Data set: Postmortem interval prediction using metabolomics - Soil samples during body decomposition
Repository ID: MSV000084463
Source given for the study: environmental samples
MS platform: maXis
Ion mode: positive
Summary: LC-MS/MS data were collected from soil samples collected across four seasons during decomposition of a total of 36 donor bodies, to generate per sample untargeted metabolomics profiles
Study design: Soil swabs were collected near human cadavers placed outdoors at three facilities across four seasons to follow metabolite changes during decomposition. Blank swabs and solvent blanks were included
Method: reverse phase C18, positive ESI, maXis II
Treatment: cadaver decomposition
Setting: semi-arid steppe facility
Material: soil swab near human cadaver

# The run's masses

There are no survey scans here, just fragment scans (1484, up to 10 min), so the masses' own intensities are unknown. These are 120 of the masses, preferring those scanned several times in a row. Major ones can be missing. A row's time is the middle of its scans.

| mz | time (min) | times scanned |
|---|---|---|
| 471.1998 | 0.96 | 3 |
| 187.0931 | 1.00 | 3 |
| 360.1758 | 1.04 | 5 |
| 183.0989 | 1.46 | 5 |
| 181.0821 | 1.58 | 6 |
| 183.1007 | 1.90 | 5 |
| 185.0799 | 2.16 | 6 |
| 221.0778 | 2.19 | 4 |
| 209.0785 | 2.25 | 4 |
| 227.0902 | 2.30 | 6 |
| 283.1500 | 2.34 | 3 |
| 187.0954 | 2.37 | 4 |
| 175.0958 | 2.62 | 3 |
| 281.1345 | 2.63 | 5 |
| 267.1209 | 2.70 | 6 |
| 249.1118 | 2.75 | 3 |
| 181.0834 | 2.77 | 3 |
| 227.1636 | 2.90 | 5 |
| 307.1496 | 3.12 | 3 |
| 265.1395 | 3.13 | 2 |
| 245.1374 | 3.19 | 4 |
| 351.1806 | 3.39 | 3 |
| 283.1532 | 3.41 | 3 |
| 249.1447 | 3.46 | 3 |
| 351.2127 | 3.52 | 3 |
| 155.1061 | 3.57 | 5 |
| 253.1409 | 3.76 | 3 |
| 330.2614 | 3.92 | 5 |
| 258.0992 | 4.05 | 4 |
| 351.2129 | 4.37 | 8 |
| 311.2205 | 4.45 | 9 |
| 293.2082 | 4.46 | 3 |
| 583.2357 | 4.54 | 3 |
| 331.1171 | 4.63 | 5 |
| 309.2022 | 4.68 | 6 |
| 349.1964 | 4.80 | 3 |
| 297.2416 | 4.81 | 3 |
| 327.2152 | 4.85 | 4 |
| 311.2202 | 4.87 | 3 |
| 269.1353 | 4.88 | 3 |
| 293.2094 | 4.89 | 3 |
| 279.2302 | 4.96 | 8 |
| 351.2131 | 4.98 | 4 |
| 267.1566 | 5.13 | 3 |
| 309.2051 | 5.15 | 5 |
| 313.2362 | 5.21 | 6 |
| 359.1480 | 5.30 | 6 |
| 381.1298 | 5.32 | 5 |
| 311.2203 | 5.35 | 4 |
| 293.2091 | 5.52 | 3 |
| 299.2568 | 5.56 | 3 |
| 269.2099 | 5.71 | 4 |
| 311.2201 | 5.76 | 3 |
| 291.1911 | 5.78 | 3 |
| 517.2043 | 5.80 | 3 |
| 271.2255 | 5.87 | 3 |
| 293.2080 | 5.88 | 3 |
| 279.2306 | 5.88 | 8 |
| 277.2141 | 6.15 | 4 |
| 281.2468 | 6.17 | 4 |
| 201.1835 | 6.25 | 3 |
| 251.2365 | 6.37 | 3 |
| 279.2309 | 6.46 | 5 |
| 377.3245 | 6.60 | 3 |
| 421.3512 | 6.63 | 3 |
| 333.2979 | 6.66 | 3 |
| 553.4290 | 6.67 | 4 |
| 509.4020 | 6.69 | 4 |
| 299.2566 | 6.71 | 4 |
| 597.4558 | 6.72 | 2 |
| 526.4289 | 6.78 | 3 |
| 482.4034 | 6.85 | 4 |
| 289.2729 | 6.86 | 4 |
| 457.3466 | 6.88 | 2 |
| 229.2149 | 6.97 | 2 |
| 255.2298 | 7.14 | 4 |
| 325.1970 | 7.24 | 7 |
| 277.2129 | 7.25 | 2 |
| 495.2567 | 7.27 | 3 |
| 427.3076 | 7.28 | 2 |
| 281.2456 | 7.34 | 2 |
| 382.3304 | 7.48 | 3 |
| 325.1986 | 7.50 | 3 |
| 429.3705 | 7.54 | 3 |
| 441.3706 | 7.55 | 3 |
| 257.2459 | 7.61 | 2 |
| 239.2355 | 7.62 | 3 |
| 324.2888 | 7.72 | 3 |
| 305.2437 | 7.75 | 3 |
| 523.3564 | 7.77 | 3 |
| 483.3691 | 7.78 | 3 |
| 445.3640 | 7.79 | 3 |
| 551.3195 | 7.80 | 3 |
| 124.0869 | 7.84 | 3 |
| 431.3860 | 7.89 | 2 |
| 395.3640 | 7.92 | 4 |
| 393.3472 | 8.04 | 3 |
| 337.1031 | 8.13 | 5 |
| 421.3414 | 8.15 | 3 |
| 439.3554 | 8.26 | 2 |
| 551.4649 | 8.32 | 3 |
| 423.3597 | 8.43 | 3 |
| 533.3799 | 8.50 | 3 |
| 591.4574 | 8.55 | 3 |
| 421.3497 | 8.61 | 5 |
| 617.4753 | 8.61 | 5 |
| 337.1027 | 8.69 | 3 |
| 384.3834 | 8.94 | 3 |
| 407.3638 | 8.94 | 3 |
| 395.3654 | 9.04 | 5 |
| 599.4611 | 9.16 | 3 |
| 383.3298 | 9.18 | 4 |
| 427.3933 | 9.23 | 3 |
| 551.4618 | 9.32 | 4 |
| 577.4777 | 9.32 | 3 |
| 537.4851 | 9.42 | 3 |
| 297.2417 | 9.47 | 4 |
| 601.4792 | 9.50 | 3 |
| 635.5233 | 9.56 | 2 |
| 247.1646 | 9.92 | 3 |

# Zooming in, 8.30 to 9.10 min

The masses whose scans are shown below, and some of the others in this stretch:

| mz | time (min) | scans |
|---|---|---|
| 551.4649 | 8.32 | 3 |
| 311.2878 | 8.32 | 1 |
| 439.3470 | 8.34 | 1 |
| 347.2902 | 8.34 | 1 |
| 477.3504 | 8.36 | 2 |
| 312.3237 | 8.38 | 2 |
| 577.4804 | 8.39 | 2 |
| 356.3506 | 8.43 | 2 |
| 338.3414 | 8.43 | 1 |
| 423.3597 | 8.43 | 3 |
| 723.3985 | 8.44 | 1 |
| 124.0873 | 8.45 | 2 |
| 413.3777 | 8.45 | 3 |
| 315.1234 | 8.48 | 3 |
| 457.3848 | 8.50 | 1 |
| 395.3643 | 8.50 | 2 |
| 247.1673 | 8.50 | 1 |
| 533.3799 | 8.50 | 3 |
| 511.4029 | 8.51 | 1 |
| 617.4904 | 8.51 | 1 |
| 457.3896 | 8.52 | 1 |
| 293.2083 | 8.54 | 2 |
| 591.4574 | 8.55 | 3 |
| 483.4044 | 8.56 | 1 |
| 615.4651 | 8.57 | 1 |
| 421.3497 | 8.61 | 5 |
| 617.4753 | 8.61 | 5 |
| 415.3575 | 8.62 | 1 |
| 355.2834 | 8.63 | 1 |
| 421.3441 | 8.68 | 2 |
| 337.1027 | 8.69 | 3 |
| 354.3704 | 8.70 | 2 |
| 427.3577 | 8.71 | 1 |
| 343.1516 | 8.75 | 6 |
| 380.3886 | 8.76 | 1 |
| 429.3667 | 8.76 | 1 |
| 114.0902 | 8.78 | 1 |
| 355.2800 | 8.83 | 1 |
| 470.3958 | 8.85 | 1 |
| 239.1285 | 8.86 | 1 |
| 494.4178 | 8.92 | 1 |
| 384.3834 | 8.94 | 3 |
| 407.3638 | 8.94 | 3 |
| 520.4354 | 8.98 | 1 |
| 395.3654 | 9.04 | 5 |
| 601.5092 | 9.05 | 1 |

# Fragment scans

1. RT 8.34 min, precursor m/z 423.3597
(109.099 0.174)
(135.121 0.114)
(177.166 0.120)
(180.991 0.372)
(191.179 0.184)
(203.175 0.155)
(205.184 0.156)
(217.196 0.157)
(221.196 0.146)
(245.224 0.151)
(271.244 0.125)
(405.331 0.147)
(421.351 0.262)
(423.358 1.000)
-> Ion formula probably C30H47O+. This scan alone may not settle the call.

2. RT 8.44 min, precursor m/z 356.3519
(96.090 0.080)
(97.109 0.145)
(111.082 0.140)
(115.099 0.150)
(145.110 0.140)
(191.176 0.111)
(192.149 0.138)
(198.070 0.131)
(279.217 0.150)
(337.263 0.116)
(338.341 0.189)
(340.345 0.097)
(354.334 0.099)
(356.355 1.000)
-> Ion formula probably C22H46NO2+.

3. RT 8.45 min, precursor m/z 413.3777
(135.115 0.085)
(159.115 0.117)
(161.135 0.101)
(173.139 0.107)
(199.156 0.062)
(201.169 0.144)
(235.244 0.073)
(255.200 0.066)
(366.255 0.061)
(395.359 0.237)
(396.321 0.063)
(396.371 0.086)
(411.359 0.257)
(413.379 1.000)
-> Ion formula probably C29H49O+.

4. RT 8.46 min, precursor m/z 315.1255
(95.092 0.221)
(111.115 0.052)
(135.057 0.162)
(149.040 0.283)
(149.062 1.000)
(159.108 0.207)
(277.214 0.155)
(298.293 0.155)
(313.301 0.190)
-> Ion formula probably C18H19O5+. This scan alone may not settle the call. Some main peaks are unassigned, so the spectrum may be mixed.

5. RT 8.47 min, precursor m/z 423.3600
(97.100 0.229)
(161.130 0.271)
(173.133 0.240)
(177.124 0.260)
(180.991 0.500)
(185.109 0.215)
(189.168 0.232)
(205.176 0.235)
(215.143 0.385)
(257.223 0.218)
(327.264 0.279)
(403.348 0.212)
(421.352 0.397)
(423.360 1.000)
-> Ion formula probably C30H47O+. This scan alone may not settle the call. Some main peaks are unassigned, so the spectrum may be mixed.

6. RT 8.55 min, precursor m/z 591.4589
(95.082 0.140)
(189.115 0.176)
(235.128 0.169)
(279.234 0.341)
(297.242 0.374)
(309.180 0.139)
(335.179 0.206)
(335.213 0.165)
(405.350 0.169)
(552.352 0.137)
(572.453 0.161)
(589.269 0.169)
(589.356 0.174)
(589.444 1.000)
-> No confident match or formula.

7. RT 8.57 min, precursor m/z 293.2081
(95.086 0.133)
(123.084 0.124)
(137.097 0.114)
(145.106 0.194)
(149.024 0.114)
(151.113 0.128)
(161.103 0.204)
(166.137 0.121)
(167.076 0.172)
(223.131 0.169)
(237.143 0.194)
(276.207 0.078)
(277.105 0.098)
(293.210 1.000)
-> Ion formula probably C18H29O3+. This scan alone may not settle the call.

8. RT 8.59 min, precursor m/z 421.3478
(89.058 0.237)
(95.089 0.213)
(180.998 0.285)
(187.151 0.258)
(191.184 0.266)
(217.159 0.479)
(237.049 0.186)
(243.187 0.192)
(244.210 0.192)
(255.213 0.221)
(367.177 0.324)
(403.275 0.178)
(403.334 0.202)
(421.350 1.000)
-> Ion formula probably C30H45O+. This scan alone may not settle the call. Some main peaks are unassigned, so the spectrum may be mixed.

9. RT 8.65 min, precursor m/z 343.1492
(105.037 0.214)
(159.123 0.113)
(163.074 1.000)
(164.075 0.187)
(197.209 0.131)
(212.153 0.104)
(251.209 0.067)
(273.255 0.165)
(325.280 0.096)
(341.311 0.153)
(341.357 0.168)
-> Ion formula probably C20H23O5+. This scan alone may not settle the call. Some main peaks are unassigned, so the spectrum may be mixed.

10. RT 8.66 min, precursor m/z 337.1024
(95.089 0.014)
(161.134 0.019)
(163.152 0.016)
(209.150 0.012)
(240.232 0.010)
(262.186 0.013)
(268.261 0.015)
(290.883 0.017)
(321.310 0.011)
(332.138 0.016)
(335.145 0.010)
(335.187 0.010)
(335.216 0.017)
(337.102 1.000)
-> Ion formula probably C18H18NaO5+. Another ion of the same compound would help confirm this.

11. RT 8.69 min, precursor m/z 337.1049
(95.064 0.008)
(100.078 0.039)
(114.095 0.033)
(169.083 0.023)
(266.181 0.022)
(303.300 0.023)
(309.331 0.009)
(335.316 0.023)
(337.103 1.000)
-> Composition C18H18NaO5+; not identified further. Another ion of the same compound would help confirm this.

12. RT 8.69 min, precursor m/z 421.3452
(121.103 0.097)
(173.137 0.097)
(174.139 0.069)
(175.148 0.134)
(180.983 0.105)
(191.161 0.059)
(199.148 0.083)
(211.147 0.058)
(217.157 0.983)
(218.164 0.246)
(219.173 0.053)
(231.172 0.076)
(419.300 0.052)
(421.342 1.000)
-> Ion formula probably C30H45O+. This scan alone may not settle the call. Estimated probability 0.80.
Annotated peaks: 421.342 C30H45O+ precursor | 231.172 C16H23O+ | 219.173 C15H23O+ | 217.157 C15H21O+ | 211.147 C16H19+ | 199.148 C15H19+ | 175.148 C13H19+

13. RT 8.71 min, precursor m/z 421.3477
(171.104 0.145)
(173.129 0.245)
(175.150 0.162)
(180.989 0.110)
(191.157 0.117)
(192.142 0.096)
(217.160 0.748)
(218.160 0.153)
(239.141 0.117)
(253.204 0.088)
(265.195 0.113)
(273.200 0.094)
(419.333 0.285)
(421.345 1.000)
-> Ion formula probably C30H45O+. This scan alone may not settle the call.

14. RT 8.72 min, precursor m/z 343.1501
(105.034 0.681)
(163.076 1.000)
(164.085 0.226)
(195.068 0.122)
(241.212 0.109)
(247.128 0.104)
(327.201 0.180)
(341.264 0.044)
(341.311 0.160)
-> [M+H]+ of C20H22O5; best candidate, uncertain: Di(propylene glycol) dibenzoate, CC(COCC(C)OC(=O)c1ccccc1)OC(=O)c1ccccc1. This scan alone may not settle the call. Estimated probability 0.70.
Ranked candidates for C20H22O5 [M+H]+: 0.70 Di(propylene glycol) dibenzoate, CC(COCC(C)OC(=O)c1ccccc1)OC(=O)c1ccccc1 | 0.06 2-(2-benzoyloxypropoxy)propyl benzoate, CC(COC(=O)c1ccccc1)OCC(C)OC(=O)c1ccccc1 | 0.24 not listed
Annotated peaks: 163.076 C10H11O2+ | 105.034 C7H5O+

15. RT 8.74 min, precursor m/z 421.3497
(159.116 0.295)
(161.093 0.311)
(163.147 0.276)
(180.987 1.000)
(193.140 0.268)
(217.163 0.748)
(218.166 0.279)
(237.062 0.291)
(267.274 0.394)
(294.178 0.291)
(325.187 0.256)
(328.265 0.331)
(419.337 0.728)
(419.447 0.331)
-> Ion formula probably C30H45O+. This scan alone may not settle the call. Some main peaks are unassigned, so the spectrum may be mixed.

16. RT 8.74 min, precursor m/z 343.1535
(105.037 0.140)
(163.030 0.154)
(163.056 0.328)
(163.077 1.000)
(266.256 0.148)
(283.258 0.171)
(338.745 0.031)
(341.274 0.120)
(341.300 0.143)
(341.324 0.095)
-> Likely Di(propylene glycol) dibenzoate, CC(COCC(C)OC(=O)c1ccccc1)OC(=O)c1ccccc1 (C20H22O5, [M+H]+). Some main peaks are unassigned, so the spectrum may be mixed.

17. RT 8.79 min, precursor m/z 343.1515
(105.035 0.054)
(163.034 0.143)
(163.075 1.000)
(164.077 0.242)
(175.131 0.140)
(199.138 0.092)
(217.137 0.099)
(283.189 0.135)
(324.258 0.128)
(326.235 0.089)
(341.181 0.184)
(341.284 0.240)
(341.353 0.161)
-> Likely Di(propylene glycol) dibenzoate, CC(COCC(C)OC(=O)c1ccccc1)OC(=O)c1ccccc1 (C20H22O5, [M+H]+).

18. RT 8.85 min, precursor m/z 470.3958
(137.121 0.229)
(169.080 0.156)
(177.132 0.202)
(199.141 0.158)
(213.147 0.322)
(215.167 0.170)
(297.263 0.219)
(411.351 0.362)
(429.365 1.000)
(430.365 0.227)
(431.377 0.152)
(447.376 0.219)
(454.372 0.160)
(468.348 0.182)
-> No confident match or formula.

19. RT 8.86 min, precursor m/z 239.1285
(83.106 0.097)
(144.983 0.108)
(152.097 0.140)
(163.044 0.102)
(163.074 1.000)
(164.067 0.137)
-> C13H19O4+; most likely C13H18O4 as [M+H]+. No structure assigned. Estimated probability 0.92. Class: Benzene and substituted derivatives. This scan alone may not settle the call.
Annotated peaks: 163.074 C10H11O2+ (C3H8O2 lost)

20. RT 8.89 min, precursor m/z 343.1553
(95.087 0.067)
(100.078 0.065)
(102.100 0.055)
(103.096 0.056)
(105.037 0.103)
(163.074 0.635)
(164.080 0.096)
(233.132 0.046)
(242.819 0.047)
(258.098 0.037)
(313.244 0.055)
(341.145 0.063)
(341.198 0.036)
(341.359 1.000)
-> Ion formula probably C20H23O5+. This scan alone may not settle the call. Some main peaks are unassigned, so the spectrum may be mixed.

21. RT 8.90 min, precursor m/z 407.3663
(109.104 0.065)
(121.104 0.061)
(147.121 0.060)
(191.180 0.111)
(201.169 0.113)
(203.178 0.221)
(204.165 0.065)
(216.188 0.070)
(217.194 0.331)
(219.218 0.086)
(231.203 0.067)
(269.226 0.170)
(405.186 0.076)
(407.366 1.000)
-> Ion formula probably C30H47+.

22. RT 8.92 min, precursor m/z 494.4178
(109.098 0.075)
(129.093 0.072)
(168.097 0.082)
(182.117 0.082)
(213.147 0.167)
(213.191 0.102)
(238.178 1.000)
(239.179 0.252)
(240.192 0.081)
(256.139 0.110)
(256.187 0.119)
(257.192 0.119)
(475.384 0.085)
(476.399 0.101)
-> Ion formula probably C30H56NO4+. Estimated probability 0.57.
Annotated peaks: 257.192 C18H25O+ | 238.178 C14H24NO2+ | 213.147 C12H21O3+ | 182.117 C10H16NO2+ | 129.093 C7H13O2+

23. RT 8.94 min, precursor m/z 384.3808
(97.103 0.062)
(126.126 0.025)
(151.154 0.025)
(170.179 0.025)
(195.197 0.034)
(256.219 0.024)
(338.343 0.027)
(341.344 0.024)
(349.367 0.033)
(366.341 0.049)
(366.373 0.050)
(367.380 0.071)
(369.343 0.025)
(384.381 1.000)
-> Ion formula probably C24H50NO2+.

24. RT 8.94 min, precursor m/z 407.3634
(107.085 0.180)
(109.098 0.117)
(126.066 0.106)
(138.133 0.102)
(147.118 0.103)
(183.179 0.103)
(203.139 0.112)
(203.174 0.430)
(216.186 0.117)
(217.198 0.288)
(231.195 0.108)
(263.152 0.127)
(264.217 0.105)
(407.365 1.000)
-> Ion formula probably C30H47+. This scan alone may not settle the call. Some main peaks are unassigned, so the spectrum may be mixed.

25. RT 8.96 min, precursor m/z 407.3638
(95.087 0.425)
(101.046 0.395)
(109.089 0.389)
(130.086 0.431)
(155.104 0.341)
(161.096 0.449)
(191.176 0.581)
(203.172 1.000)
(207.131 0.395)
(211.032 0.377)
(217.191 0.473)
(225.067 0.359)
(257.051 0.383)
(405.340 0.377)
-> Ion formula probably C30H47+. This scan alone may not settle the call. Some main peaks are unassigned, so the spectrum may be mixed.

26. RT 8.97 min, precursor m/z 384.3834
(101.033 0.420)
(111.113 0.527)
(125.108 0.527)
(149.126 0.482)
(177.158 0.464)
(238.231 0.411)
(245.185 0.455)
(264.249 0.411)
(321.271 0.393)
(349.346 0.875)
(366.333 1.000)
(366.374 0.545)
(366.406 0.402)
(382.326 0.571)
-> Ion formula probably C24H50NO2+.

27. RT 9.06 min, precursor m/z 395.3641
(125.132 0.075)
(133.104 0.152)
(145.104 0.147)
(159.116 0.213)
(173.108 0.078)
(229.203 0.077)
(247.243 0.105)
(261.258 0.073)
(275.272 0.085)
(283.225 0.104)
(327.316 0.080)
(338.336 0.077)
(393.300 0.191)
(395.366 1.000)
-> Ion formula probably C29H47+. This scan alone may not settle the call.

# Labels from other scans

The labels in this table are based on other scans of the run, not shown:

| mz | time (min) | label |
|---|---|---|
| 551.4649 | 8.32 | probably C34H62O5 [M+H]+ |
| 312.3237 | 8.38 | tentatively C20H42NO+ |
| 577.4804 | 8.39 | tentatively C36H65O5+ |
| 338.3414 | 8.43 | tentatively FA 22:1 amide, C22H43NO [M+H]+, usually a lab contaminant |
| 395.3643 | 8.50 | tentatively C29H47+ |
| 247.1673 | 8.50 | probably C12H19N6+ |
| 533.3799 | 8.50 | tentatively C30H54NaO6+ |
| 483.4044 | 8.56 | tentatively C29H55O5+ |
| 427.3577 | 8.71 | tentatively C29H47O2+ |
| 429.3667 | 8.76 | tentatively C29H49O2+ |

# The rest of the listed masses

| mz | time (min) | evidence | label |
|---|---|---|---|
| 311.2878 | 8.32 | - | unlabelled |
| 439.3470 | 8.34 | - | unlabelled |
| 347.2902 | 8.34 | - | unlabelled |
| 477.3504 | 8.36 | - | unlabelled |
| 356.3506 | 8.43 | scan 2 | tentatively C22H46NO2+ |
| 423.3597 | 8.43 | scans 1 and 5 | tentatively C30H47O+ |
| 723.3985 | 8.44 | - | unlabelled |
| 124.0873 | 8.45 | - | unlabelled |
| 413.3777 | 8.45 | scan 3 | tentatively C29H49O+ |
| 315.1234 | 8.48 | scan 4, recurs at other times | tentatively C18H19O5+ (the spectrum may be mixed) (perhaps background, or a peak's tail) |
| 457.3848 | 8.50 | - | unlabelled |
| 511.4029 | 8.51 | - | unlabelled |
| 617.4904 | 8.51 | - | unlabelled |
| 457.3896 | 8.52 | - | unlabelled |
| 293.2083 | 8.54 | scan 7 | tentatively C18H29O3+ |
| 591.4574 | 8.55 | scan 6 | unlabelled |
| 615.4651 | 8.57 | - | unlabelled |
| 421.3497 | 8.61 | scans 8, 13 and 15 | tentatively C30H45O+ (the spectrum may be mixed) |
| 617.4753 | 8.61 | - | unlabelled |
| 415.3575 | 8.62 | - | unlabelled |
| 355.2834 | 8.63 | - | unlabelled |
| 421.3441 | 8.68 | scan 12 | tentatively C30H45O+ |
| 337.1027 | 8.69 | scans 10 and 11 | tentatively C18H18NaO5+ |
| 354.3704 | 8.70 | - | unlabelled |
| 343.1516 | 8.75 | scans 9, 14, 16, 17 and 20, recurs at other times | likely Di(propylene glycol) dibenzoate, C20H22O5 [M+H]+ (the spectrum may be mixed), usually a lab contaminant (perhaps background, or a peak's tail) |
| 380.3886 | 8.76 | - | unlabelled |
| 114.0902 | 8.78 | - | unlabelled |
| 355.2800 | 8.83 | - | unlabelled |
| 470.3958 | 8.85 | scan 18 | unlabelled |
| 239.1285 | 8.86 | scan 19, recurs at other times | probably C13H18O4 [M+H]+ (perhaps background, or a peak's tail) |
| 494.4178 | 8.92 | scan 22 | tentatively C30H56NO4+ |
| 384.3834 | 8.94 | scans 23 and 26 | tentatively C24H50NO2+ |
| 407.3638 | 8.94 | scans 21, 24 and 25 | tentatively C30H47+ |
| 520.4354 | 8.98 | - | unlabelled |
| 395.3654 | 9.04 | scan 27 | tentatively C29H47+ |
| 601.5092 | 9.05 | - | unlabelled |